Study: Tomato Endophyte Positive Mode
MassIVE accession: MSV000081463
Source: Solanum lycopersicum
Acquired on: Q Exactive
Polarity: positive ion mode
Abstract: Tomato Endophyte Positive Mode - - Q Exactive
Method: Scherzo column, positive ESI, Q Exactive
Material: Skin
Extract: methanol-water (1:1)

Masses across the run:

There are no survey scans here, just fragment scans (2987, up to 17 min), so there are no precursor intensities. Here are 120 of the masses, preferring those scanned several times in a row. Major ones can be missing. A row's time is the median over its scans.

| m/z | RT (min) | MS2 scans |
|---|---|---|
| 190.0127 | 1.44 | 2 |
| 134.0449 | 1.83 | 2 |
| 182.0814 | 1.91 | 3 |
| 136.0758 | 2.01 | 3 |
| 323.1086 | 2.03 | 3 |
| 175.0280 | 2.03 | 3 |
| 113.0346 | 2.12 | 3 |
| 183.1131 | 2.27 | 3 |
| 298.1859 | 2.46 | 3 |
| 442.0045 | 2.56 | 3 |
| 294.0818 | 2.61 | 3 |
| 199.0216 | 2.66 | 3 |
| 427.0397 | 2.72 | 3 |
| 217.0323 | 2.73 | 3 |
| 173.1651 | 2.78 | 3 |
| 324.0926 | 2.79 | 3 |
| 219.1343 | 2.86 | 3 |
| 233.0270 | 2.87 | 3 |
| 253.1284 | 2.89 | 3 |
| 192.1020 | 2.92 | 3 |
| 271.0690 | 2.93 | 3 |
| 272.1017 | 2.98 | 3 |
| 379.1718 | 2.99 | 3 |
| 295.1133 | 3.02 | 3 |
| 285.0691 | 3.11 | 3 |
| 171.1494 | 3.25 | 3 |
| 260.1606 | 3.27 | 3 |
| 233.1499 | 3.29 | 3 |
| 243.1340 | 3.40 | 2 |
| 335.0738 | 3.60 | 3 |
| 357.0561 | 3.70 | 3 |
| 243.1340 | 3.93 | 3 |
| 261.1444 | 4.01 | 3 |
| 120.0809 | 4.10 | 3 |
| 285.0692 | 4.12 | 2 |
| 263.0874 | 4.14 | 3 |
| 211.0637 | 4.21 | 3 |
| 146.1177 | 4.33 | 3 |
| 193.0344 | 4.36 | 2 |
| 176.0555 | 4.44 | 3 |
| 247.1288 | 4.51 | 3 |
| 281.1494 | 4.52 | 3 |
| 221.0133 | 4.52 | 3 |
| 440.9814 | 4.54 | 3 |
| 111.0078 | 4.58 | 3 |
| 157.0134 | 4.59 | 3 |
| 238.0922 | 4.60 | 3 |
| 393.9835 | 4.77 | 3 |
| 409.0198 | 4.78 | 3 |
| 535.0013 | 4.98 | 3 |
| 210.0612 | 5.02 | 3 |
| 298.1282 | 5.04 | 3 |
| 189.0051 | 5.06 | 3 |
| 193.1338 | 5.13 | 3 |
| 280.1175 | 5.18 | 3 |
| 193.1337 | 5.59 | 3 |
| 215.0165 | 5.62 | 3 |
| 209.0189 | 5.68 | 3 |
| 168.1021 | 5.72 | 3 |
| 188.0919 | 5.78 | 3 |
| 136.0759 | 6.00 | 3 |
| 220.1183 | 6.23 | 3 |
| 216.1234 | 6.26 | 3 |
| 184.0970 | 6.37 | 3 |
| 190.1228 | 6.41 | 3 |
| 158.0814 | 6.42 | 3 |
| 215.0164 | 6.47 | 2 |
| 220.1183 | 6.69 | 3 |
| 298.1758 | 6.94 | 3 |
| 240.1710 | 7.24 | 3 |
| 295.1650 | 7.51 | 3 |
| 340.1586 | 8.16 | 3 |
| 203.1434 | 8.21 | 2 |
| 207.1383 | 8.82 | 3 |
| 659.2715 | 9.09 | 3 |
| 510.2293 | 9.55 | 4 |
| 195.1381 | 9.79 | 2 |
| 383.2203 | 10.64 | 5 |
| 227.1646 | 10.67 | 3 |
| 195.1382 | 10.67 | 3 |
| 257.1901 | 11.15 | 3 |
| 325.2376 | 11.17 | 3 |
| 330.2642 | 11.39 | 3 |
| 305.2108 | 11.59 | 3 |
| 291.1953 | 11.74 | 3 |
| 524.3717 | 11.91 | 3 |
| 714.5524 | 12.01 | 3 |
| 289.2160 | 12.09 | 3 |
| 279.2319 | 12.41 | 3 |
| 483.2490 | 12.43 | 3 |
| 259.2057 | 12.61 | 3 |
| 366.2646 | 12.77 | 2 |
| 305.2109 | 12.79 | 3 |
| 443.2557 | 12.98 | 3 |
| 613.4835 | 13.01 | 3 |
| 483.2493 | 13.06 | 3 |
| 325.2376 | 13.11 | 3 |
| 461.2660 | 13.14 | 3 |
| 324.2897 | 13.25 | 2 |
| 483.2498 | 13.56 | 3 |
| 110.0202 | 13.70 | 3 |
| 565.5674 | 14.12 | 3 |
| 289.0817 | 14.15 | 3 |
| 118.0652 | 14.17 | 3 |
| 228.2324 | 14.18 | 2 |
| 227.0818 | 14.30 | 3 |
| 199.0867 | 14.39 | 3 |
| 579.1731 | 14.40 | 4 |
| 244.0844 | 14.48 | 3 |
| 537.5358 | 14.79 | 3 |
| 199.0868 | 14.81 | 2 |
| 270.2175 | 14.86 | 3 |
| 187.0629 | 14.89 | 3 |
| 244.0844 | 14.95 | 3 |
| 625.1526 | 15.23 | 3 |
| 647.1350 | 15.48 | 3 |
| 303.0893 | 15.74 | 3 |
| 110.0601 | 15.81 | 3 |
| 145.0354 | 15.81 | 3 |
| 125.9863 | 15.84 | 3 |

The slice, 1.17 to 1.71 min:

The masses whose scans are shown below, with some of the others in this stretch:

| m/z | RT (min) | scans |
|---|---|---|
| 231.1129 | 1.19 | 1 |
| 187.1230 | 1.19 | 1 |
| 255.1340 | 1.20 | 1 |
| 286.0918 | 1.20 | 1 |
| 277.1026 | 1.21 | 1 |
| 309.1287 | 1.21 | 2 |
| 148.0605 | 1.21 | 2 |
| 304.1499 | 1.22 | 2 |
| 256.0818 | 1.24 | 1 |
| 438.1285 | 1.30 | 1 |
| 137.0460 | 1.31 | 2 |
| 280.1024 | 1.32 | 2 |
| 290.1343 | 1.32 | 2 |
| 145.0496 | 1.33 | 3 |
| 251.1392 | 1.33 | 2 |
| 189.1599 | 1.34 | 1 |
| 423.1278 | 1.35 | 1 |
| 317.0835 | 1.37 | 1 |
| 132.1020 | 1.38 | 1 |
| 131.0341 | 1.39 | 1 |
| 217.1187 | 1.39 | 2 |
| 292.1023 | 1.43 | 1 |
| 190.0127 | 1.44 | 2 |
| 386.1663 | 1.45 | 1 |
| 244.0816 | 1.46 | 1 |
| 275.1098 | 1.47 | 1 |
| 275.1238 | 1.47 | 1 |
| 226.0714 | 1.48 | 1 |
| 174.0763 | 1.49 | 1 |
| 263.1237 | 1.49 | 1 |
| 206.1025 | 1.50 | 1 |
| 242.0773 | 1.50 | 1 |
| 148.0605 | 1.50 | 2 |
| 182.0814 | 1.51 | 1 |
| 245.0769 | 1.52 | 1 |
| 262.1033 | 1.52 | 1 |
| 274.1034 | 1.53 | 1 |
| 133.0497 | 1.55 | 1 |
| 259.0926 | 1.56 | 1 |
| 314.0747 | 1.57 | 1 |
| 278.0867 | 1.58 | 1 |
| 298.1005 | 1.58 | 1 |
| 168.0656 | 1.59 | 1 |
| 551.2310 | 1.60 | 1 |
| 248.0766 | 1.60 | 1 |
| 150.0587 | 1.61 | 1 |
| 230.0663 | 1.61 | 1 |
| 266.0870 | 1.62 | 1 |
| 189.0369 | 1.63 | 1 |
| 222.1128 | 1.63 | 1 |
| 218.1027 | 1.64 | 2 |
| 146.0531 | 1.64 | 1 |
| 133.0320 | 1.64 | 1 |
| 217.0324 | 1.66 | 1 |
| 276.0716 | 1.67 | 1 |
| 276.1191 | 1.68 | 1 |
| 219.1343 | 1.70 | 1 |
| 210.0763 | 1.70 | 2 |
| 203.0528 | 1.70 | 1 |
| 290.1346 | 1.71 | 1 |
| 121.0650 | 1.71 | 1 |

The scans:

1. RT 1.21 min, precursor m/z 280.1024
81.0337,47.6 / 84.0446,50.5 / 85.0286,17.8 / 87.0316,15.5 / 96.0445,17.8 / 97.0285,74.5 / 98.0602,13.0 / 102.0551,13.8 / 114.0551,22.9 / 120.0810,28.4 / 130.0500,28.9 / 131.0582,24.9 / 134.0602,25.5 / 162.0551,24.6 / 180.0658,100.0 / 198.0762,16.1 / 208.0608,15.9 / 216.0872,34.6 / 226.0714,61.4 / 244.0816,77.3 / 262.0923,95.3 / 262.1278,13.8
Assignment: C10H18NO8+; most likely C10H17NO8 as [M+H]+. No structure assigned. (p = 0.98). Class: Carboxylic acids and derivatives.
Ranked candidates for C10H17NO8 [M+H]+: O=C(O)CCC(NCC1(O)OCC(O)C1O)C(=O)O (in silico) 7% | O=C(O)CCC(NCC(=O)C(O)C(O)CO)C(=O)O (in silico) 4% | NC(CCC(=O)O)C(=O)OCC1OC(O)C(O)C1O 4% | not listed 85%
Fragment ions: 262.0923 = C10H16NO7+ (H2O lost) | 244.0816 = C10H14NO6+ (2 H2O lost) | 226.0714 = C10H12NO5+ (3 H2O lost) | 216.0872 = C9H14NO5+ (CH2O2 + H2O lost) | 208.0608 = C10H10NO4+ | 198.0762 = C9H12NO4+ | 180.0658 = C9H10NO3+ | 162.0551 = C9H8NO2+ | 134.0602 = C8H8NO+ | 130.0500 = C5H8NO3+ (C5H10O5 lost) | 120.0810 = C8H10N+ | 114.0551 = C5H8NO2+ (C5H10O6 lost) | 102.0551 = C4H8NO2+ (C6H10O6 lost) | 98.0602 = C5H8NO+ (C5H10O7 lost) | 97.0285 = C5H5O2+ (C5H13NO6 lost) | 96.0445 = C5H6NO+ (C5H12O7 lost) | 85.0286 = C4H5O2+ (C6H13NO6 lost) | 84.0446 = C4H6NO+ (C6H12O7 lost) | 81.0337 = C5H5O+ (C5H13NO7 lost)

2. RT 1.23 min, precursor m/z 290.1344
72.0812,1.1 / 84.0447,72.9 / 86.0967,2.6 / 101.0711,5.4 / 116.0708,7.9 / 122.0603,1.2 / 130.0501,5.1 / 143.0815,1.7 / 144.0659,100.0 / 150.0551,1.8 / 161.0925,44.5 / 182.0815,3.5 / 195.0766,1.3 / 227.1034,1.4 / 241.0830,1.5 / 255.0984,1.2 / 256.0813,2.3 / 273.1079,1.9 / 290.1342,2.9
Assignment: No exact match. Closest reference: Glu-Gln, NC(=O)CCC(NC(=O)C(N)CCC(=O)O)C(=O)O ([M+H]+ 276.1190), shifted by +14.0157 (+CH2). That gives C11H19N3O6 ([M+H]+). Probably one more CH2 (methylated form or homolog); the site is not known.
Fragment ions: 290.1342 = C11H20N3O6+ precursor | 273.1079 = C11H17N2O6+ (NH3 lost) | 255.0984 = C11H15N2O5+ (H2O + NH3 lost) | 241.0830 = C10H13N2O5+ | 227.1034 = C10H15N2O4+ (CH5NO2 lost) | 182.0815 = C9H12NO3+ (C2H8N2O3 lost) | 161.0925 = C6H13N2O3+ (C5H7NO3 lost) | 144.0659 = C6H10NO3+ (C5H10N2O3 lost) | 130.0501 = C5H8NO3+ (C6H12N2O3 lost) | 116.0708 = C5H10NO2+ (C6H10N2O4 lost) | 101.0711 = C4H9N2O+ (C7H11NO5 lost) | 84.0447 = C4H6NO+

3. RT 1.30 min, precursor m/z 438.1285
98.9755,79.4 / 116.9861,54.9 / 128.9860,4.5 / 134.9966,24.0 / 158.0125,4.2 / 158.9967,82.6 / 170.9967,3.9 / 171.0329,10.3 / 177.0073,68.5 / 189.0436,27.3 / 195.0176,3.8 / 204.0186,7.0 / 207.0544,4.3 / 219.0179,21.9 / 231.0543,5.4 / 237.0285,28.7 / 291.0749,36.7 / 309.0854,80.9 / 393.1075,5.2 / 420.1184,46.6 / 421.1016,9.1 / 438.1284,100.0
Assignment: Reads as metal adduct ion. (p = 0.72)

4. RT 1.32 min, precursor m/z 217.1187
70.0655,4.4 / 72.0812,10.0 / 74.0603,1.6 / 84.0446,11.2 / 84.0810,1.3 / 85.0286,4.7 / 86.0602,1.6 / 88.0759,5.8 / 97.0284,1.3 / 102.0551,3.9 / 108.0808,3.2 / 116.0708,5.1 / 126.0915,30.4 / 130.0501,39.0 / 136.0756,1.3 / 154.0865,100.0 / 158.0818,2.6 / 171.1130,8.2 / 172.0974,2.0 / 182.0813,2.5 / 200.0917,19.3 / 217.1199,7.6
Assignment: C9H17N2O4+; most likely C9H16N2O4 as [M+H]+. No structure assigned. (p = 0.99). Class: Carboxylic acids and derivatives.
Ranked candidates for C9H16N2O4 [M+H]+: CC(=O)C(C)NC(CCC(N)=O)C(=O)O (in silico) 15% | 5-amino-2-morpholin-4-yl-5-oxopentanoic acid, NC(=O)CCC(C(=O)O)N1CCOCC1 13% | not listed 72%
Fragment ions: 217.1199 = C9H17N2O4+ precursor | 200.0917 = C9H14NO4+ (NH3 lost) | 171.1130 = C8H15N2O2+ (CH2O2 lost) | 154.0865 = C8H12NO2+ (CH5NO2 lost) | 130.0501 = C5H8NO3+ (C4H9NO lost) | 126.0915 = C7H12NO+ (C2H5NO3 lost) | 116.0708 = C5H10NO2+ (C4H7NO2 lost) | 88.0759 = C4H10NO+ (C5H7NO3 lost) | 85.0286 = C4H5O2+ (C5H12N2O2 lost) | 84.0446 = C4H6NO+ (C5H11NO3 lost) | 72.0812 = C4H10N+ (C5H7NO4 lost) | 70.0655 = C4H8N+ (C5H9NO4 lost)

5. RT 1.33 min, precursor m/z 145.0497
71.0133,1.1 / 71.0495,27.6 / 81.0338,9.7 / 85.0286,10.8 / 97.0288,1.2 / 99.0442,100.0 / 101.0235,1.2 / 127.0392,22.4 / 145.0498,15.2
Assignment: Ion formula C6H9O4+; adduct and structure open. (p = 1.00).
Fragment ions: 145.0498 = C6H9O4+ precursor | 127.0392 = C6H7O3+ (H2O lost) | 99.0442 = C5H7O2+ (CH2O2 lost) | 85.0286 = C4H5O2+ (C2H4O2 lost) | 81.0338 = C5H5O+ (CH2O2 + H2O lost) | 71.0495 = C4H7O+ (C2H2O3 lost)

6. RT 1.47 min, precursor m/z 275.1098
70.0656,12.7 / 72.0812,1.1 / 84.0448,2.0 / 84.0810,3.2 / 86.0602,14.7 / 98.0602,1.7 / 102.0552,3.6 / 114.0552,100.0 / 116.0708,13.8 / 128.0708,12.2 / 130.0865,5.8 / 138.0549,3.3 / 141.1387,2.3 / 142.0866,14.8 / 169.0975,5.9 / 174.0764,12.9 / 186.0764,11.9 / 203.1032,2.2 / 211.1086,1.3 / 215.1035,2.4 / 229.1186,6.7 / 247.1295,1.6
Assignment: Low-mass fragments fit 169.0975 C8H13N2O2+, 142.0866 C7H12NO2+, 130.0865 C6H12NO2+, 128.0708 C6H10NO2+, 116.0708 C5H10NO2+, 114.0552 C5H8NO2+, 86.0602 C4H8NO+, 70.0656 C4H8N+. Ranked ion formulas (unconfirmed): C8H15N6O5+, score 0.16.

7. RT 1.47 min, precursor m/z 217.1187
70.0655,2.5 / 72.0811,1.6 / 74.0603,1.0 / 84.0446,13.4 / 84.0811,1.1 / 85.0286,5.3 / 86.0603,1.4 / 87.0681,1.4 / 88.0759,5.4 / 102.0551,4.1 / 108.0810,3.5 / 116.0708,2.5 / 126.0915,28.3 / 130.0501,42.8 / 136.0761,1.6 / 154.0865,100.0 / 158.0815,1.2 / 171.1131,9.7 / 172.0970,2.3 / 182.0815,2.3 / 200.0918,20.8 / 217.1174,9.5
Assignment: C9H17N2O4+; most likely C9H16N2O4 as [M+H]+. No structure assigned. (p = 0.99).
Ranked candidates for C9H16N2O4 [M+H]+: CC(=O)C(C)NC(CCC(N)=O)C(=O)O (in silico) 15% | 5-amino-2-morpholin-4-yl-5-oxopentanoic acid, NC(=O)CCC(C(=O)O)N1CCOCC1 13% | not listed 72%
Fragment ions: 217.1174 = C9H17N2O4+ precursor | 200.0918 = C9H14NO4+ (NH3 lost) | 171.1131 = C8H15N2O2+ (CH2O2 lost) | 154.0865 = C8H12NO2+ (CH5NO2 lost) | 130.0501 = C5H8NO3+ (C4H9NO lost) | 126.0915 = C7H12NO+ (C2H5NO3 lost) | 102.0551 = C4H8NO2+ (C5H9NO2 lost) | 88.0759 = C4H10NO+ (C5H7NO3 lost) | 85.0286 = C4H5O2+ (C5H12N2O2 lost) | 84.0446 = C4H6NO+ (C5H11NO3 lost)

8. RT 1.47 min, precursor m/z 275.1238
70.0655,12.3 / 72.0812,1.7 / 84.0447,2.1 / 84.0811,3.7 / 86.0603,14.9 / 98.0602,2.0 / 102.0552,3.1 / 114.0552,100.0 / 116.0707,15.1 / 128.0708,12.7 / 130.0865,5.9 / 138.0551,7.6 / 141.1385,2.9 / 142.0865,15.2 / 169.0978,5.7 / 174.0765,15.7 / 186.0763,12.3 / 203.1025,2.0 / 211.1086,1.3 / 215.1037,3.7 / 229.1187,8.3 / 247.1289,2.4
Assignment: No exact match. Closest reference: Deoxymugineic acid (DMA), O=C(O)C(O)CCNC(CCN1CCC1C(=O)O)C(=O)O ([M+H]+ 305.1343), shifted by -30.0106 (-CH2O). So [M+H]+ of C11H18N2O6. The formula is firmer than the structure.
Fragment ions: 229.1187 = C10H17N2O4+ (CH2O2 lost) | 215.1037 = C9H15N2O4+ (C2H4O2 lost) | 211.1086 = C10H15N2O3+ (CH2O2 + H2O lost) | 186.0763 = C8H12NO4+ (C3H7NO2 lost) | 174.0765 = C7H12NO4+ (C4H7NO2 lost) | 169.0978 = C8H13N2O2+ (C3H6O4 lost) | 142.0865 = C7H12NO2+ (C4H7NO4 lost) | 141.1385 = C8H17N2+ (C3H2O6 lost) | 138.0551 = C7H8NO2+ (C4H11NO4 lost) | 130.0865 = C6H12NO2+ (C5H7NO4 lost) | 128.0708 = C6H10NO2+ (C5H9NO4 lost) | 116.0707 = C5H10NO2+ (C6H9NO4 lost) | 114.0552 = C5H8NO2+ (C6H11NO4 lost) | 102.0552 = C4H8NO2+ (C7H11NO4 lost) | 98.0602 = C5H8NO+ (C6H11NO5 lost) | 86.0603 = C4H8NO+ (C7H11NO5 lost) | 84.0811 = C5H10N+ (C6H9NO6 lost) | 84.0447 = C4H6NO+ (C7H13NO5 lost) | 72.0812 = C4H10N+ | 70.0655 = C4H8N+

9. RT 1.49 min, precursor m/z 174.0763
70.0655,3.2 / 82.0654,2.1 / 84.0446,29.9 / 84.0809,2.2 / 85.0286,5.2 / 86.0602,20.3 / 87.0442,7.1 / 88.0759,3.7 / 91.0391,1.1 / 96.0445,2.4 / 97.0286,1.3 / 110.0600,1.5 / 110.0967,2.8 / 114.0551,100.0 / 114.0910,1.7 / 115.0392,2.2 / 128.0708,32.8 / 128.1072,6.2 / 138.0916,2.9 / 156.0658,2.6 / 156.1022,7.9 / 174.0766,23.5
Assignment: Level 3: related to the [M+H]+ ion of N-acetyl-dl-glutamic acid, CC(=O)NC(CCC(=O)O)C(=O)O, with -O (-15.9949 Da). That gives C7H11NO4 ([M+H]+). Likely change: one oxygen fewer (a deoxy form). The scaffold is a hypothesis.
Fragment ions: 174.0766 = C7H12NO4+ precursor | 156.0658 = C7H10NO3+ (H2O lost) | 128.0708 = C6H10NO2+ (CH2O2 lost) | 114.0551 = C5H8NO2+ (C2H4O2 lost) | 110.0600 = C6H8NO+ (CH2O2 + H2O lost) | 86.0602 = C4H8NO+ (C3H4O3 lost) | 84.0809 = C5H10N+ (C2H2O4 lost) | 84.0446 = C4H6NO+ (C3H6O3 lost) | 70.0655 = C4H8N+ (C3H4O4 lost)

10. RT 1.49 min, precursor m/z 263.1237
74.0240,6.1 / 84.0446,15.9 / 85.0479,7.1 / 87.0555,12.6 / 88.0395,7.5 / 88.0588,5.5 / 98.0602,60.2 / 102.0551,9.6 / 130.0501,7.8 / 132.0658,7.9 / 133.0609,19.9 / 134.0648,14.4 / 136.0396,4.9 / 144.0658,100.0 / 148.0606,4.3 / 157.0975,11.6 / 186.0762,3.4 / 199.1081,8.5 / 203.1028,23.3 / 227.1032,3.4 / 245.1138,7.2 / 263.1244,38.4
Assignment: C10H19N2O6+; most likely C10H18N2O6 as [M+H]+. No structure assigned. (p = 0.98).
Fragment ions: 263.1244 = C10H19N2O6+ precursor | 245.1138 = C10H17N2O5+ (H2O lost) | 203.1028 = C8H15N2O4+ (C2H4O2 lost) | 199.1081 = C9H15N2O3+ (CH2O2 + H2O lost) | 157.0975 = C7H13N2O2+ (C3H6O4 lost) | 148.0606 = C5H10NO4+ (C5H9NO2 lost) | 144.0658 = C6H10NO3+ (C4H9NO3 lost) | 136.0396 = C7H6NO2+ | 133.0609 = C4H9N2O3+ (C6H10O3 lost) | 132.0658 = C5H10NO3+ (C5H9NO3 lost) | 130.0501 = C5H8NO3+ (C5H11NO3 lost) | 102.0551 = C4H8NO2+ (C6H11NO4 lost) | 98.0602 = C5H8NO+ (C5H11NO5 lost) | 88.0395 = C3H6NO2+ (C7H13NO4 lost) | 87.0555 = C3H7N2O+ (C7H12O5 lost) | 84.0446 = C4H6NO+ (C6H13NO5 lost) | 74.0240 = C2H4NO2+ (C8H15NO4 lost)

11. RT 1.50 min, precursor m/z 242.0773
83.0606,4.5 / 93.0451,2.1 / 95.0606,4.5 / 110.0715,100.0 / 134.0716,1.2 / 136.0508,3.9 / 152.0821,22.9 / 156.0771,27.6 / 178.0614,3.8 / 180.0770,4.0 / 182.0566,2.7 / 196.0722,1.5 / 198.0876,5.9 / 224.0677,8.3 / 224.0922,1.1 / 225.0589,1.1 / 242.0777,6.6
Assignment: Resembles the [M+H]+ spectrum of N-Acetylhistidine (CC(=O)NC(Cc1cnc[nH]1)C(=O)O, m/z 198.0873); the precursor differs by +CO2. That gives C9H11N3O5 ([M+H]+). Likely change: a carboxyl group added. The scaffold is a hypothesis.
Fragment ions: 242.0777 = C9H12N3O5+ precursor | 224.0677 = C9H10N3O4+ (H2O lost) | 198.0876 = C8H12N3O3+ (CO2 lost) | 196.0722 = C8H10N3O3+ (CH2O2 lost) | 180.0770 = C8H10N3O2+ (CH2O3 lost) | 178.0614 = C8H8N3O2+ (CH2O2 + H2O lost) | 156.0771 = C6H10N3O2+ (C3H2O3 lost) | 152.0821 = C7H10N3O+ (C2H2O4 lost) | 134.0716 = C7H8N3+ (C2H4O5 lost) | 110.0715 = C5H8N3+ (C4H4O5 lost) | 95.0606 = C5H7N2+ (C4H5NO5 lost) | 93.0451 = C5H5N2+ (C4H7NO5 lost) | 83.0606 = C4H7N2+ (C5H5NO5 lost)

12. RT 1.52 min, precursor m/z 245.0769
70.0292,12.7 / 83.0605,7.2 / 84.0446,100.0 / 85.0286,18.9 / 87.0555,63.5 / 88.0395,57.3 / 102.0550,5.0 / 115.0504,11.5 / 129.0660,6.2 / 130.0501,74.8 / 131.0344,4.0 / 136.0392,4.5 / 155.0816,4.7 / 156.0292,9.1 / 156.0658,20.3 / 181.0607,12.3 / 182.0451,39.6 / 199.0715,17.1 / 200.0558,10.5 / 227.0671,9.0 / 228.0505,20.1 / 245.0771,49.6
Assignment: Ion formula C9H13N2O6+; adduct and structure open. (p = 1.00).
Fragment ions: 245.0771 = C9H13N2O6+ precursor | 228.0505 = C9H10NO6+ (NH3 lost) | 227.0671 = C9H11N2O5+ (H2O lost) | 200.0558 = C8H10NO5+ (CH3NO lost) | 199.0715 = C8H11N2O4+ (CH2O2 lost) | 182.0451 = C8H8NO4+ (CH5NO2 lost) | 181.0607 = C8H9N2O3+ (CH2O2 + H2O lost) | 156.0658 = C7H10NO3+ (C2H3NO3 lost) | 156.0292 = C6H6NO4+ (C3H7NO2 lost) | 155.0816 = C7H11N2O2+ (C2H2O4 lost) | 136.0392 = C7H6NO2+ (C2H7NO4 lost) | 131.0344 = C5H7O4+ (C4H6N2O2 lost) | 130.0501 = C5H8NO3+ (C4H5NO3 lost) | 129.0660 = C5H9N2O2+ (C4H4O4 lost) | 115.0504 = C4H7N2O2+ (C5H6O4 lost) | 102.0550 = C4H8NO2+ (C5H5NO4 lost) | 88.0395 = C3H6NO2+ (C6H7NO4 lost) | 87.0555 = C3H7N2O+ (C6H6O5 lost) | 85.0286 = C4H5O2+ (C5H8N2O4 lost) | 84.0446 = C4H6NO+ (C5H7NO5 lost) | 83.0605 = C4H7N2+ (C5H6O6 lost) | 70.0292 = C3H4NO+ (C6H9NO5 lost)

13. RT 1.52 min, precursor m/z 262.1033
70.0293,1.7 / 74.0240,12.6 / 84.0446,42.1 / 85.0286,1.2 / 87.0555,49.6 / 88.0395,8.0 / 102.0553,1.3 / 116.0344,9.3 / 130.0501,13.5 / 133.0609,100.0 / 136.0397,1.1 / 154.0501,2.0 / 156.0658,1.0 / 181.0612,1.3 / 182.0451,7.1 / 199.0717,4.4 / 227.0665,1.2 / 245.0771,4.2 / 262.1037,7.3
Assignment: [M+H]+ of C9H15N3O6, probably gamma-Glutamylasparagine, NC(=O)CC(NC(=O)CCC(N)C(=O)O)C(=O)O. (p = 0.72).
Ranked candidates for C9H15N3O6 [M+H]+: gamma-Glutamylasparagine, NC(=O)CC(NC(=O)CCC(N)C(=O)O)C(=O)O 72% | glu-asn, NC(=O)CC(NC(=O)C(N)CCC(=O)O)C(=O)O 3% | not listed 25%
Fragment ions: 262.1037 = C9H16N3O6+ precursor | 245.0771 = C9H13N2O6+ (NH3 lost) | 199.0717 = C8H11N2O4+ (CH5NO2 lost) | 182.0451 = C8H8NO4+ | 133.0609 = C4H9N2O3+ (C5H7NO3 lost) | 130.0501 = C5H8NO3+ (C4H8N2O3 lost) | 116.0344 = C4H6NO3+ (C5H10N2O3 lost) | 88.0395 = C3H6NO2+ (C6H10N2O4 lost) | 87.0555 = C3H7N2O+ (C6H9NO5 lost) | 84.0446 = C4H6NO+ (C5H10N2O5 lost) | 74.0240 = C2H4NO2+ (C7H12N2O4 lost)

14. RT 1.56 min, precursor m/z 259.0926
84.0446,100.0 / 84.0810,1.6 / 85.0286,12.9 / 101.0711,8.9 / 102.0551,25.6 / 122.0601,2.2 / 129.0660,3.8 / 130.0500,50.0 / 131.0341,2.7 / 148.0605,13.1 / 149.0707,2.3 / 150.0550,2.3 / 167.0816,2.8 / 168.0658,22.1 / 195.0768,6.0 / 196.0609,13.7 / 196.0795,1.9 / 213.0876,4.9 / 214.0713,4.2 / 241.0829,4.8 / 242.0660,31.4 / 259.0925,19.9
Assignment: Tentatively Glu-glu, NC(CCC(=O)O)C(=O)NC(CCC(=O)O)C(=O)O or a related isomer (C10H16N2O7, [M+H-H2O]+). (p = 0.52).
Ranked candidates: Glu-glu, NC(CCC(=O)O)C(=O)NC(CCC(=O)O)C(=O)O as [M+H-H2O]+ 32% | PyroGlu-Glu, O=C(O)CCC(NC(=O)C1CCC(=O)N1)C(=O)O as [M+H]+ 17% | .gamma.-Glutamyl-L-glutamic Acid, NC(CCC(=O)NC(CCC(=O)O)C(=O)O)C(=O)O as [M+H-H2O]+ 8% | not listed 43%
Fragment ions: 259.0925 = C10H15N2O6+ precursor | 242.0660 = C10H12NO6+ (NH3 lost) | 241.0829 = C10H13N2O5+ (H2O lost) | 214.0713 = C9H12NO5+ (CH3NO lost) | 213.0876 = C9H13N2O4+ (CH2O2 lost) | 196.0609 = C9H10NO4+ (CH5NO2 lost) | 195.0768 = C9H11N2O3+ (CH2O2 + H2O lost) | 168.0658 = C8H10NO3+ (C2H5NO3 lost) | 148.0605 = C5H10NO4+ (C5H5NO2 lost) | 130.0500 = C5H8NO3+ (C5H7NO3 lost) | 102.0551 = C4H8NO2+ (C6H7NO4 lost) | 101.0711 = C4H9N2O+ (C6H6O5 lost) | 85.0286 = C4H5O2+ (C6H10N2O4 lost) | 84.0446 = C4H6NO+ (C6H9NO5 lost)

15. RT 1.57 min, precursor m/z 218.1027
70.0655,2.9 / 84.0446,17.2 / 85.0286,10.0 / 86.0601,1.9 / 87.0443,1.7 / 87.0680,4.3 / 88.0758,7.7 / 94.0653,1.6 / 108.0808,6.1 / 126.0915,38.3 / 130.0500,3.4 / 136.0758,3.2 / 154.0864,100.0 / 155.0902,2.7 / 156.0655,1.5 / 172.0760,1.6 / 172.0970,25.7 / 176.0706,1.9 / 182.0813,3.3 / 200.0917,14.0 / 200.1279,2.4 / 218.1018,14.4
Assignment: C9H16NO5+; most likely C9H15NO5 as [M+H]+. No structure assigned. (p = 0.96). Class: Carboxylic acids and derivatives.
Ranked candidates for C9H15NO5 [M+H]+: CC(=O)C(C)NC(CCC(=O)O)C(=O)O (in silico) 18% | not listed 82%
Fragment ions: 218.1018 = C9H16NO5+ precursor | 200.0917 = C9H14NO4+ (H2O lost) | 172.0970 = C8H14NO3+ (CH2O2 lost) | 154.0864 = C8H12NO2+ (CH2O2 + H2O lost) | 126.0915 = C7H12NO+ (C2H4O4 lost) | 108.0808 = C7H10N+ (C2H6O5 lost) | 88.0758 = C4H10NO+ (C5H6O4 lost) | 85.0286 = C4H5O2+ (C5H11NO3 lost) | 84.0446 = C4H6NO+ (C5H10O4 lost)

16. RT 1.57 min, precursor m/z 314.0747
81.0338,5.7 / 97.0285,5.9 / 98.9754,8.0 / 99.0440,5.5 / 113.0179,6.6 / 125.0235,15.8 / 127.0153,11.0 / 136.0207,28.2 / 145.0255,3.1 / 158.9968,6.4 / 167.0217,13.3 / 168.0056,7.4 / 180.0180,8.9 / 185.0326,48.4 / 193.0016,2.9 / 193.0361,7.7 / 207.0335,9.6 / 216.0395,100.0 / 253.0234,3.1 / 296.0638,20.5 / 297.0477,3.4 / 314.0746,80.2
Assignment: Neutral losses: H2O to 296.0638, C5H7NO3 to 185.0326. Low-mass fragments fit 125.0235 C6H5O3+, 99.0440 C5H7O2+, 97.0285 C5H5O2+, 81.0338 C5H5O+. Ranked ion formulas (unconfirmed): C8H17N3O8P+, score 0.44; C13H13N3NaO5+, score 0.10.

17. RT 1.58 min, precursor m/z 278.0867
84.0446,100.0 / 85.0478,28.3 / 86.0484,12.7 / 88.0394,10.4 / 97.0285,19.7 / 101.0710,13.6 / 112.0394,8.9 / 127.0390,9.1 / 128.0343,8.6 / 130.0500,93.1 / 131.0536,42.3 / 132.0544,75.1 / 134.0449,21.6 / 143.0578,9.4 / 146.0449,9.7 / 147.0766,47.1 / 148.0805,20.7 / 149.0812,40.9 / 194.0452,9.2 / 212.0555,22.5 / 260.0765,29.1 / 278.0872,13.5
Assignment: Ion formula C10H16NO8+; adduct and structure open. (p = 0.92).
Fragment ions: 278.0872 = C10H16NO8+ precursor | 260.0765 = C10H14NO7+ (H2O lost) | 212.0555 = C9H10NO5+ | 194.0452 = C9H8NO4+ | 149.0812 = C6H13O4+ (C4H3NO4 lost) | 146.0449 = C5H8NO4+ (C5H8O4 lost) | 134.0449 = C4H8NO4+ (C6H8O4 lost) | 130.0500 = C5H8NO3+ (C5H8O5 lost) | 128.0343 = C5H6NO3+ (C5H10O5 lost) | 127.0390 = C6H7O3+ (C4H9NO5 lost) | 112.0394 = C5H6NO2+ (C5H10O6 lost) | 97.0285 = C5H5O2+ (C5H11NO6 lost) | 88.0394 = C3H6NO2+ (C7H10O6 lost) | 84.0446 = C4H6NO+ (C6H10O7 lost)

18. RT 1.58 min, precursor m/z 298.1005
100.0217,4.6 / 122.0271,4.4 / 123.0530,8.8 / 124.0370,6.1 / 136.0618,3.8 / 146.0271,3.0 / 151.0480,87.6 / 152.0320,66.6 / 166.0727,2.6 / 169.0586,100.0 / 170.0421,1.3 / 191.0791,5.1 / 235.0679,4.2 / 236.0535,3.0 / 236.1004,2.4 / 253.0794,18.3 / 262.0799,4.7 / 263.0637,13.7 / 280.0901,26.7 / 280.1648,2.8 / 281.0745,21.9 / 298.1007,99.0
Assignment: [M+Na]+ of C10H17N3O6; best candidate, uncertain: gamma-Glutamylglutamine, NC(=O)CCC(NC(=O)CCC(N)C(=O)O)C(=O)O. (p = 0.68).
Ranked candidates for C10H17N3O6 [M+Na]+: gamma-Glutamylglutamine, NC(=O)CCC(NC(=O)CCC(N)C(=O)O)C(=O)O 68% | not listed 32%
Fragment ions: 298.1007 = C10H17N3NaO6+ precursor | 281.0745 = C10H14N2NaO6+ (NH3 lost) | 280.0901 = C10H15N3NaO5+ (H2O lost) | 253.0794 = C9H14N2NaO5+ (CH3NO lost) | 191.0791 = C8H12N2NaO2+ (C2H5NO4 lost) | 169.0586 = C5H10N2NaO3+ (C5H7NO3 lost) | 152.0320 = C5H7NNaO3+ (C5H10N2O3 lost) | 151.0480 = C5H8N2NaO2+ (C5H9NO4 lost) | 124.0370 = C4H7NNaO2+ (C6H10N2O4 lost) | 123.0530 = C4H8N2NaO+ (C6H9NO5 lost)

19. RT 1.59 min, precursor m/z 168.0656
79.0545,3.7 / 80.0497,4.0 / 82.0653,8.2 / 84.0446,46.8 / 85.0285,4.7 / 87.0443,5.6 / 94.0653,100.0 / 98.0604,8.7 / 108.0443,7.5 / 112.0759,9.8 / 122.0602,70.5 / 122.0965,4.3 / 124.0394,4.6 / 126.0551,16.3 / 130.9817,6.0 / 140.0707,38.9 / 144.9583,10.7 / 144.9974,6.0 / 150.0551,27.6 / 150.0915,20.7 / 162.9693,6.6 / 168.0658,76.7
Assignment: Ion formula C8H10NO3+; adduct and structure open. (p = 0.99).
Fragment ions: 168.0658 = C8H10NO3+ precursor | 150.0551 = C8H8NO2+ (H2O lost) | 140.0707 = C7H10NO2+ (CO lost) | 126.0551 = C6H8NO2+ (C2H2O lost) | 124.0394 = C6H6NO2+ (C2H4O lost) | 122.0602 = C7H8NO+ (CH2O2 lost) | 112.0759 = C6H10NO+ (C2O2 lost) | 108.0443 = C6H6NO+ (C2H4O2 lost) | 98.0604 = C5H8NO+ (C3H2O2 lost) | 94.0653 = C6H8N+ (C2H2O3 lost) | 87.0443 = C4H7O2+ (C4H3NO lost) | 85.0285 = C4H5O2+ (C4H5NO lost) | 84.0446 = C4H6NO+ (C4H4O2 lost) | 82.0653 = C5H8N+ (C3H2O3 lost) | 80.0497 = C5H6N+ (C3H4O3 lost)

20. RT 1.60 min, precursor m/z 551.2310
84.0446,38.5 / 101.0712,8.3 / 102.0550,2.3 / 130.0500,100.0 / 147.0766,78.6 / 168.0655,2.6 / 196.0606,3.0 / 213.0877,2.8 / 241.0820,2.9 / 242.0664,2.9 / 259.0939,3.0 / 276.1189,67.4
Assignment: Comes out with scan 18, and the two masses fit one molecule, C10H17N3O6, as [M+Na]+ there and [2M+H]+ here. [2M+H]+ of C10H17N3O6; probably gamma-Glutamylglutamine, NC(=O)CCC(NC(=O)CCC(N)C(=O)O)C(=O)O or a near isomer. This ion alone may not settle the call. (p = 0.73).
Fragment ions: 276.1189 = C10H18N3O6+ | 147.0766 = C5H11N2O3+ | 130.0500 = C5H8NO3+ | 101.0712 = C4H9N2O+ | 84.0446 = C4H6NO+

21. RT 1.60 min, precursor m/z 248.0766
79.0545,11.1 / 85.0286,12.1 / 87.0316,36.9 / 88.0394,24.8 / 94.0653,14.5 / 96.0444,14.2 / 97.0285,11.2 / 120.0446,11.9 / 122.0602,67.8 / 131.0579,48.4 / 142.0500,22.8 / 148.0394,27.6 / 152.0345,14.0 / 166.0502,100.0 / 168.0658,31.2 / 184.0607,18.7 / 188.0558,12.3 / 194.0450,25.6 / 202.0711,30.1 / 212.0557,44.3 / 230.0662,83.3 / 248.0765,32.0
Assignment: Ion formula C9H14NO7+; adduct and structure open. (p = 1.00).
Fragment ions: 248.0765 = C9H14NO7+ precursor | 230.0662 = C9H12NO6+ (H2O lost) | 212.0557 = C9H10NO5+ (2 H2O lost) | 202.0711 = C8H12NO5+ (CH2O2 lost) | 194.0450 = C9H8NO4+ (3 H2O lost) | 188.0558 = C7H10NO5+ (C2H4O2 lost) | 184.0607 = C8H10NO4+ (CH2O2 + H2O lost) | 168.0658 = C8H10NO3+ (CH4O4 lost) | 166.0502 = C8H8NO3+ | 152.0345 = C7H6NO3+ | 148.0394 = C8H6NO2+ | 142.0500 = C6H8NO3+ (C3H6O4 lost) | 122.0602 = C7H8NO+ (C2H6O6 lost) | 120.0446 = C7H6NO+ | 97.0285 = C5H5O2+ (C4H9NO5 lost) | 96.0444 = C5H6NO+ (C4H8O6 lost) | 94.0653 = C6H8N+ (C3H6O7 lost) | 88.0394 = C3H6NO2+ (C6H8O5 lost) | 85.0286 = C4H5O2+ (C5H9NO5 lost) | 79.0545 = C6H7+ (C3H7NO7 lost)

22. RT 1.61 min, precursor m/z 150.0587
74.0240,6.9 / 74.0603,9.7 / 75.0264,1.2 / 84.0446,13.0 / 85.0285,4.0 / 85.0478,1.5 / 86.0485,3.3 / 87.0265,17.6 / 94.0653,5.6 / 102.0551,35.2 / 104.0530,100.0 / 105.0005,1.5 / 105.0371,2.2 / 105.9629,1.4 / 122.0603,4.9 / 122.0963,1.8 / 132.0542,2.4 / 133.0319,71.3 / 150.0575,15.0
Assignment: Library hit: Methionine; C5H11NO2S; [M+H]+; CSCCC(N)C(=O)O.
Fragment ions: 150.0575 = C5H12NO2S+ precursor | 133.0319 = C5H9O2S+ (NH3 lost) | 105.0371 = C4H9OS+ (CH3NO lost) | 104.0530 = C4H10NS+ (CH2O2 lost) | 102.0551 = C4H8NO2+ (CH4S lost) | 87.0265 = C4H7S+ (CH5NO2 lost) | 85.0285 = C4H5O2+ | 84.0446 = C4H6NO+ | 74.0603 = C3H8NO+ (C2H4OS lost) | 74.0240 = C2H4NO2+ (C3H8S lost)

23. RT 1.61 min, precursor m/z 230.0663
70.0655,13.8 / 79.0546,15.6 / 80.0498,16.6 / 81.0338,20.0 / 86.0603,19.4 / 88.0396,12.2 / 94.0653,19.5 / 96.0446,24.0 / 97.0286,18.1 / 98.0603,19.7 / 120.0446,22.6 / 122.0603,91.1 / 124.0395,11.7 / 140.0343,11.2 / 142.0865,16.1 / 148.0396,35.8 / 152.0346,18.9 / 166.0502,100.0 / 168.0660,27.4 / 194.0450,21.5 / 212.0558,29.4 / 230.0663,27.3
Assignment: Ion formula C9H12NO6+; adduct and structure open. (p = 1.00).
Fragment ions: 230.0663 = C9H12NO6+ precursor | 212.0558 = C9H10NO5+ (H2O lost) | 194.0450 = C9H8NO4+ (2 H2O lost) | 168.0660 = C8H10NO3+ (CH2O3 lost) | 166.0502 = C8H8NO3+ (CH2O2 + H2O lost) | 152.0346 = C7H6NO3+ (C2H6O3 lost) | 148.0396 = C8H6NO2+ | 142.0865 = C7H12NO2+ (C2O4 lost) | 140.0343 = C6H6NO3+ (C3H6O3 lost) | 124.0395 = C6H6NO2+ (C3H6O4 lost) | 122.0603 = C7H8NO+ (C2H4O5 lost) | 120.0446 = C7H6NO+ (C2H6O5 lost) | 98.0603 = C5H8NO+ (C4H4O5 lost) | 97.0286 = C5H5O2+ (C4H7NO4 lost) | 96.0446 = C5H6NO+ (C4H6O5 lost) | 94.0653 = C6H8N+ (C3H4O6 lost) | 88.0396 = C3H6NO2+ (C6H6O4 lost) | 86.0603 = C4H8NO+ (C5H4O5 lost) | 81.0338 = C5H5O+ (C4H7NO5 lost) | 80.0498 = C5H6N+ (C4H6O6 lost) | 79.0546 = C6H7+ (C3H5NO6 lost) | 70.0655 = C4H8N+ (C5H4O6 lost)

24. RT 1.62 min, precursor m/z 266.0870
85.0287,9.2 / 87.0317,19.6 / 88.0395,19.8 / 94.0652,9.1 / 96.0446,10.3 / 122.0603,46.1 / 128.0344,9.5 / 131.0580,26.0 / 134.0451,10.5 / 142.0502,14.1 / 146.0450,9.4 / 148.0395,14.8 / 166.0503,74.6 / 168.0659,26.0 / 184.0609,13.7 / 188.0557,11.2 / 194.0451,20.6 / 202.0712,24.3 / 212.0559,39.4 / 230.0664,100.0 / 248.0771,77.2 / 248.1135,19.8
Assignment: C9H16NO8+; most likely C9H15NO8 as [M+H]+. No structure assigned. (p = 0.99).
Ranked candidates for C9H15NO8 [M+H]+: O=C(O)CC(NCC(=O)C(O)C(O)CO)C(=O)O (in silico) 14% | O=C(O)CC(NCC1(O)OCC(O)C1O)C(=O)O (in silico) 3% | not listed 83%
Fragment ions: 248.0771 = C9H14NO7+ (H2O lost) | 230.0664 = C9H12NO6+ (2 H2O lost) | 212.0559 = C9H10NO5+ (3 H2O lost) | 202.0712 = C8H12NO5+ (CH2O2 + H2O lost) | 194.0451 = C9H8NO4+ | 188.0557 = C7H10NO5+ (C2H6O3 lost) | 184.0609 = C8H10NO4+ | 168.0659 = C8H10NO3+ | 166.0503 = C8H8NO3+ | 148.0395 = C8H6NO2+ | 146.0450 = C5H8NO4+ (C4H8O4 lost) | 142.0502 = C6H8NO3+ (C3H8O5 lost) | 134.0451 = C4H8NO4+ (C5H8O4 lost) | 128.0344 = C5H6NO3+ (C4H10O5 lost) | 122.0603 = C7H8NO+ | 96.0446 = C5H6NO+ (C4H10O7 lost) | 94.0652 = C6H8N+ (C3H8O8 lost) | 88.0395 = C3H6NO2+ (C6H10O6 lost) | 85.0287 = C4H5O2+ (C5H11NO6 lost)

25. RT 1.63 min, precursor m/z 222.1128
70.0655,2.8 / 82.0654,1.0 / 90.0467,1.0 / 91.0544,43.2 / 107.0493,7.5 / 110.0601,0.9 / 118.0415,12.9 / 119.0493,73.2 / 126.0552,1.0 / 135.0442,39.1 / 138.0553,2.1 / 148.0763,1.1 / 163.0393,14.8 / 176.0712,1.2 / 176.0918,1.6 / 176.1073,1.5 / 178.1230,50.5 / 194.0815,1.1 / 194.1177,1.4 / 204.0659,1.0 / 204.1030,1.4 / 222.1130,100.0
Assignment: Ion formula C12H16NO3+; adduct and structure open. (p = 1.00).
Fragment ions: 222.1130 = C12H16NO3+ precursor | 178.1230 = C11H16NO+ (CO2 lost) | 163.0393 = C9H7O3+ (C3H9N lost) | 135.0442 = C8H7O2+ (C4H9NO lost) | 119.0493 = C8H7O+ (C4H9NO2 lost) | 118.0415 = C8H6O+• | 107.0493 = C7H7O+ (C5H9NO2 lost) | 91.0544 = C7H7+ (C5H9NO3 lost)

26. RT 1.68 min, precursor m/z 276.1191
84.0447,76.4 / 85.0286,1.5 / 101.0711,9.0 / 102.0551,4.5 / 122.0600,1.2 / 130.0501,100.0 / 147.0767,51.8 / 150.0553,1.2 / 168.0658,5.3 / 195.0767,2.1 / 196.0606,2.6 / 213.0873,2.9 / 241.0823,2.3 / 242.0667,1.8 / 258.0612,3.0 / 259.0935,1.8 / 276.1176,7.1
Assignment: Elutes with scan 20, and together they fit one molecule, C10H17N3O6, as [2M+H]+ there and [M+H]+ here. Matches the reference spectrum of gamma-Glutamylglutamine. Formula C10H17N3O6, ion [M+H]+, structure N=C(O)CCC(N=C(O)CCC(N)C(=O)O)C(=O)O. The isomer Glu-Gln (NC(=O)CCC(NC(=O)C(N)CCC(=O)O)C(=O)O) fits about as well.
Fragment ions: 276.1176 = C10H18N3O6+ precursor | 259.0935 = C10H15N2O6+ (NH3 lost) | 241.0823 = C10H13N2O5+ (H2O + NH3 lost) | 213.0873 = C9H13N2O4+ (CH5NO2 lost) | 196.0606 = C9H10NO4+ | 195.0767 = C9H11N2O3+ | 168.0658 = C8H10NO3+ (C2H8N2O3 lost) | 147.0767 = C5H11N2O3+ (C5H7NO3 lost) | 130.0501 = C5H8NO3+ (C5H10N2O3 lost) | 102.0551 = C4H8NO2+ (C6H10N2O4 lost) | 101.0711 = C4H9N2O+ (C6H9NO5 lost) | 84.0447 = C4H6NO+ (C6H12N2O5 lost)

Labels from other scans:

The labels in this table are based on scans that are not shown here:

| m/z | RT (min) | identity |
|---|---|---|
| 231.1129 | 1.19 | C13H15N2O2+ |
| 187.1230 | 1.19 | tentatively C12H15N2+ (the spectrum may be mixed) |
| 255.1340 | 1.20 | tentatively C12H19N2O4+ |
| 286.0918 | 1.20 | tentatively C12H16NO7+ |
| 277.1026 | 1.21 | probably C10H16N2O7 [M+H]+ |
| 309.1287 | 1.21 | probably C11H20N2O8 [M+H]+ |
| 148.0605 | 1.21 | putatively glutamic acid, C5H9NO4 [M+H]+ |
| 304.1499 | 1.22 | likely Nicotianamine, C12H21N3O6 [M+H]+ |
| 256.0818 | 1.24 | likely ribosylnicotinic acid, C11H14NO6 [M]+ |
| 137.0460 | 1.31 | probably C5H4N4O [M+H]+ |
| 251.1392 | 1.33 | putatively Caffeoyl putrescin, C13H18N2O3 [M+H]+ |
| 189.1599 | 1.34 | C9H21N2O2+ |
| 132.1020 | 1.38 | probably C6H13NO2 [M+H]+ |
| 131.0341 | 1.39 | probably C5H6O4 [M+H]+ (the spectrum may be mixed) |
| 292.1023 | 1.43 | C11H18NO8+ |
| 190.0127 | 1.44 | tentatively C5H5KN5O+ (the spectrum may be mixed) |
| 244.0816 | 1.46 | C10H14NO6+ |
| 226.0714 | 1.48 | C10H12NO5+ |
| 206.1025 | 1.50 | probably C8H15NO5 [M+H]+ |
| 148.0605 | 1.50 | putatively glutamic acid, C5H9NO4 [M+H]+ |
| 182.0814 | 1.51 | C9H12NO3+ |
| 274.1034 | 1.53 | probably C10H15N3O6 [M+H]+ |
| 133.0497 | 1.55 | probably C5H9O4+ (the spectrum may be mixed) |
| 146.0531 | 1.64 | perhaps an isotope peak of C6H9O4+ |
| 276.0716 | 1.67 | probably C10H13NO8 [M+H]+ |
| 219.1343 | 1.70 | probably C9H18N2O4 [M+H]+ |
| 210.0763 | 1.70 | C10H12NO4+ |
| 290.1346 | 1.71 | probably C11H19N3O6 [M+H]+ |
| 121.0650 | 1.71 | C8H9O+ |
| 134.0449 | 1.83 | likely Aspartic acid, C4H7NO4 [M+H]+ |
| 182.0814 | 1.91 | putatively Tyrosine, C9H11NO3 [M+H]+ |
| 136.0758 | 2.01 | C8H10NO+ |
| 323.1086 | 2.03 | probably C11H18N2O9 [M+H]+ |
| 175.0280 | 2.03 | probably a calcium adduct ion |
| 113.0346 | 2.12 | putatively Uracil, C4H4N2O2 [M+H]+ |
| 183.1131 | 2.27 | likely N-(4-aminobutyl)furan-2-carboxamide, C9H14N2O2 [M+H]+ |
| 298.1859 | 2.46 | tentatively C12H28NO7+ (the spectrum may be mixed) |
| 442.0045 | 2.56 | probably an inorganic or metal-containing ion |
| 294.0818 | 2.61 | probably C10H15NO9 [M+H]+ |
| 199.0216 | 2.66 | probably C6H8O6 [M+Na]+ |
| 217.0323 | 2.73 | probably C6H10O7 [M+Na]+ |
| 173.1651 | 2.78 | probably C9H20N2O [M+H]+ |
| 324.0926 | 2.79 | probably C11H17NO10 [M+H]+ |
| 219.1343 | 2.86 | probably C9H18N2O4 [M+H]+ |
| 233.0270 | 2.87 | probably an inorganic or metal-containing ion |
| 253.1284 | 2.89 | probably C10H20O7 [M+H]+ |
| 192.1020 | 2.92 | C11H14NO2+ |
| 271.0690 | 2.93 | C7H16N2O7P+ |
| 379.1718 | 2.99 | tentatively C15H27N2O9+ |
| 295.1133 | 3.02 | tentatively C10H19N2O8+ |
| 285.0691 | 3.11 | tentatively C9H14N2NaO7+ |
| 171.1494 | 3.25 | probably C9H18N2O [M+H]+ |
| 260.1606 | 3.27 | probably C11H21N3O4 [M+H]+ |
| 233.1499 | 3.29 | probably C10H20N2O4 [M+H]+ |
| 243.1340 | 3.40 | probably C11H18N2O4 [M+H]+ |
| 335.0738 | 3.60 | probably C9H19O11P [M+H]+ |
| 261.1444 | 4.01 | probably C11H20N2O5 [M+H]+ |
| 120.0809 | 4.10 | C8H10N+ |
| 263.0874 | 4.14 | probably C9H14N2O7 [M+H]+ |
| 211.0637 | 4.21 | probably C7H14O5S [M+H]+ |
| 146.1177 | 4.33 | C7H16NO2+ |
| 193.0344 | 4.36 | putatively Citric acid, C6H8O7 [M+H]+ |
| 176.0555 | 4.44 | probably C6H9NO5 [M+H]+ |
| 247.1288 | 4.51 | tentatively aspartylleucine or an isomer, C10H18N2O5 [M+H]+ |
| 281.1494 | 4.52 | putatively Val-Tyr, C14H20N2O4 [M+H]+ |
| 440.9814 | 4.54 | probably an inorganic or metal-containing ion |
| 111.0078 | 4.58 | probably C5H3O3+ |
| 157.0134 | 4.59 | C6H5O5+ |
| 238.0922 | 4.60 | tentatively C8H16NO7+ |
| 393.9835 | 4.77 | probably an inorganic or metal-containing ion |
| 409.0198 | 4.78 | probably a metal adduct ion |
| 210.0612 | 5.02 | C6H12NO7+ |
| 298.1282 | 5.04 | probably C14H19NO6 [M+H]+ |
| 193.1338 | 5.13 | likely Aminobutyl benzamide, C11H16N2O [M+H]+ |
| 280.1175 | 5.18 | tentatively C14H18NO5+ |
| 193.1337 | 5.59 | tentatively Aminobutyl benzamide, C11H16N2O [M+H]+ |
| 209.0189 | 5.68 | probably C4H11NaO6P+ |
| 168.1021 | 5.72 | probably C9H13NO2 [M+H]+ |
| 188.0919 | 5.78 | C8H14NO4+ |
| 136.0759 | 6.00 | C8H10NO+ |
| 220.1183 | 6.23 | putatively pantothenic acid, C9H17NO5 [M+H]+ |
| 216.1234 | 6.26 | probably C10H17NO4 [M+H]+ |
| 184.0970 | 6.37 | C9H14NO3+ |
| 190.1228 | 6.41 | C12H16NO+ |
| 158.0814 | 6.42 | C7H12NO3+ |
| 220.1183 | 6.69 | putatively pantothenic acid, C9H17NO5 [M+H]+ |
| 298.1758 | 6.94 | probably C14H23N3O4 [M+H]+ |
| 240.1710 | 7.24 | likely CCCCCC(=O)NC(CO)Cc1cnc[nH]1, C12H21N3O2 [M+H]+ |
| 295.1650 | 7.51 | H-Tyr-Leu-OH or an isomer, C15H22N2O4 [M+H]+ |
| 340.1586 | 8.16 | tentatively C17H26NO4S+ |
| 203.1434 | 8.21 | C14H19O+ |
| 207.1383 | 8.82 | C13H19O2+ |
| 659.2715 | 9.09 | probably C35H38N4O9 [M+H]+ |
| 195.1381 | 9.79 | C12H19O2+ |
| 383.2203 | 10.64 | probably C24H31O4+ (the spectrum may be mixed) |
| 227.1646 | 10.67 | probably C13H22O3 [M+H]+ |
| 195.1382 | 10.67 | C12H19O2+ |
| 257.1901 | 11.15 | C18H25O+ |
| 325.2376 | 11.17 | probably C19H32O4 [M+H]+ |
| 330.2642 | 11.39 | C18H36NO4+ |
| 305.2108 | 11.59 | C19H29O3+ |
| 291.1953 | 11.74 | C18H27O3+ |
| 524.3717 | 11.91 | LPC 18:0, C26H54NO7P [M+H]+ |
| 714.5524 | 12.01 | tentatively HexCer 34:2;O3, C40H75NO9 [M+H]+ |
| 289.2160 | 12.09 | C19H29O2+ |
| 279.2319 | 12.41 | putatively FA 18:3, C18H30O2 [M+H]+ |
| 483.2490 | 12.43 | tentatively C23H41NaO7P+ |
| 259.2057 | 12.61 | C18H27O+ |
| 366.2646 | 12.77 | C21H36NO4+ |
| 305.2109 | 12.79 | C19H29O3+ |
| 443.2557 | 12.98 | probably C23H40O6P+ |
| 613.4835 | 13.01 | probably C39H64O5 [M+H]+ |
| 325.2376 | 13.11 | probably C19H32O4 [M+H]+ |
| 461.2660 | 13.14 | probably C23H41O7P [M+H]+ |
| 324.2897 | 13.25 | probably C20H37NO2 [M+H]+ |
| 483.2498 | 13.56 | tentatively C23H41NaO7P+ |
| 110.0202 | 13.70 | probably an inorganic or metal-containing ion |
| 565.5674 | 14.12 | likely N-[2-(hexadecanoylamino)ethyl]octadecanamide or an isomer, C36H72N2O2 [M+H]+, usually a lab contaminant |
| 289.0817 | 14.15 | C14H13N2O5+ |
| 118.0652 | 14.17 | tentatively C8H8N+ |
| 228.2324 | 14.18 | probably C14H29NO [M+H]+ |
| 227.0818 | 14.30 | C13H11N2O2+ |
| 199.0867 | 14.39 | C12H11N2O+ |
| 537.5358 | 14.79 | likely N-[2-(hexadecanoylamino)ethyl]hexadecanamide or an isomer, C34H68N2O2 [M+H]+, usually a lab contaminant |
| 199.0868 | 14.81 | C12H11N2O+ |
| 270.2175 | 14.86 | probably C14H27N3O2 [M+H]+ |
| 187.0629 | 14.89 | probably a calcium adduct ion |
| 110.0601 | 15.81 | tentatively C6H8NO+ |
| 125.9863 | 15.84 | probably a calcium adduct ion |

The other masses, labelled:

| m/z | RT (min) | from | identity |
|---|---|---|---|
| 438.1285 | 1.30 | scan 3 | probably a metal adduct ion |
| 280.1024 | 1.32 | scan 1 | probably C10H17NO8 [M+H]+ |
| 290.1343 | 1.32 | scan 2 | probably C11H19N3O6 [M+H]+ |
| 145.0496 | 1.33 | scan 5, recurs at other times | C6H9O4+ (perhaps background, or a peak's tail) |
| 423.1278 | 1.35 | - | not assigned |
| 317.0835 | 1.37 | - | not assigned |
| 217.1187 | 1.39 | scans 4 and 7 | probably C9H16N2O4 [M+H]+ |
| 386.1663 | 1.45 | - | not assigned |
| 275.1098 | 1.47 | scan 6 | not assigned |
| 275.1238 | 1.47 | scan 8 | probably C11H18N2O6 [M+H]+ |
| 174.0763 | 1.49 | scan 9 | probably C7H11NO4 [M+H]+ |
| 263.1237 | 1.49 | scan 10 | probably C10H18N2O6 [M+H]+ |
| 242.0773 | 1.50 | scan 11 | probably C9H11N3O5 [M+H]+ |
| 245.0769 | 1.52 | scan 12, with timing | probably [M+H-NH3]+ of the molecule that gives 262.1033 (likely gamma-Glutamylasparagine) |
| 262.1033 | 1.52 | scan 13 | likely gamma-Glutamylasparagine, C9H15N3O6 [M+H]+ |
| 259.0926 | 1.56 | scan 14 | tentatively Glu-glu or an isomer, C10H16N2O7 [M+H-H2O]+ |
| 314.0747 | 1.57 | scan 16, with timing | probably [M+K]+ of the molecule that gives 298.1005 (tentatively gamma-Glutamylglutamine) |
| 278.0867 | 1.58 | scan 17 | C10H16NO8+ |
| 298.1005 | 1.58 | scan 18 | tentatively gamma-Glutamylglutamine, C10H17N3O6 [M+Na]+ |
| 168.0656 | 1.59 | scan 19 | C8H10NO3+ |
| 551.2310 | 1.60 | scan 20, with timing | probably [2M+H]+ of the molecule that gives 276.1191 (putatively gamma-Glutamylglutamine or an isomer) |
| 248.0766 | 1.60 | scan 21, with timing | probably [M+H-H2O]+ of the molecule that gives 266.0870 (C9H15NO8) |
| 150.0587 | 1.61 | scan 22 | putatively Methionine, C5H11NO2S [M+H]+ |
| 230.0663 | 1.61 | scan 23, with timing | probably [M+H-2H2O]+ of the molecule that gives 266.0870 (C9H15NO8) |
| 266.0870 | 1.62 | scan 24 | probably C9H15NO8 [M+H]+ |
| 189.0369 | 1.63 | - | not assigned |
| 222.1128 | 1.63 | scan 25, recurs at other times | C12H16NO3+ (perhaps background, or a peak's tail) |
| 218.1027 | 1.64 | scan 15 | probably C9H15NO5 [M+H]+ |
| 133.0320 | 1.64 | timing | probably [M+H-NH3]+ of the molecule that gives 150.0587 (putatively Methionine) |
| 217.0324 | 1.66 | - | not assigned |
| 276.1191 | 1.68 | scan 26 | putatively gamma-Glutamylglutamine or an isomer, C10H17N3O6 [M+H]+ |
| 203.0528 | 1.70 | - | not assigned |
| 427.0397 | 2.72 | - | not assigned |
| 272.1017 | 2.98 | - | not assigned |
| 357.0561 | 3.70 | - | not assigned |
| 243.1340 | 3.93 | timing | probably [M+H-H2O]+ of the molecule that gives 261.1444 (C11H20N2O5) |
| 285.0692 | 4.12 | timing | probably [M+Na]+ of the molecule that gives 263.0874 (C9H14N2O7) |
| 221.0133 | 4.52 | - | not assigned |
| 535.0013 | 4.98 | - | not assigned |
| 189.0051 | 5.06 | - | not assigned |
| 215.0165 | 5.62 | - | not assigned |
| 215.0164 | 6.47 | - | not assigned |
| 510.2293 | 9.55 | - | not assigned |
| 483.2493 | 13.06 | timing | probably [M+Na]+ of the molecule that gives 461.2660 (C23H41O7P) |
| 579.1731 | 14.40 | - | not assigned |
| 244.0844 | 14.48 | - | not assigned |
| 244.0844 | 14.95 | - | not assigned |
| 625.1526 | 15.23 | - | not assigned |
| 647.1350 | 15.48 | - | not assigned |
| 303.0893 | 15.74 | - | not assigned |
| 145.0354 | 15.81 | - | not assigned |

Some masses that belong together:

- At 1.52 min, 2 masses probably come from one molecule, likely gamma-Glutamylasparagine (C9H15N3O6): 262.1033 [M+H]+ and 245.0769 [M+H-NH3]+.
- At 1.58 min, 2 masses probably come from one molecule, tentatively gamma-Glutamylglutamine (C10H17N3O6): 298.1005 [M+Na]+ and 314.0747 [M+K]+.
- At 1.61 min, 2 masses probably come from one molecule, putatively Methionine (C5H11NO2S): 150.0587 [M+H]+ and 133.0320 [M+H-NH3]+.
- At 1.62 min, 3 masses probably come from one molecule, C9H15NO8: 266.0870 [M+H]+, 248.0766 [M+H-H2O]+ and 230.0663 [M+H-2H2O]+.
- At 1.68 min, 2 masses probably come from one molecule, putatively gamma-Glutamylglutamine or an isomer (C10H17N3O6): 276.1191 [M+H]+ and 551.2310 [2M+H]+.
- At 4.01 min, 2 masses probably come from one molecule, C11H20N2O5: 261.1444 [M+H]+ and 243.1340 [M+H-H2O]+.
- At 4.14 min, 2 masses probably come from one molecule, C9H14N2O7: 263.0874 [M+H]+ and 285.0692 [M+Na]+.
- At 13.14 min, 2 masses probably come from one molecule, C23H41O7P: 461.2660 [M+H]+ and 483.2493 [M+Na]+.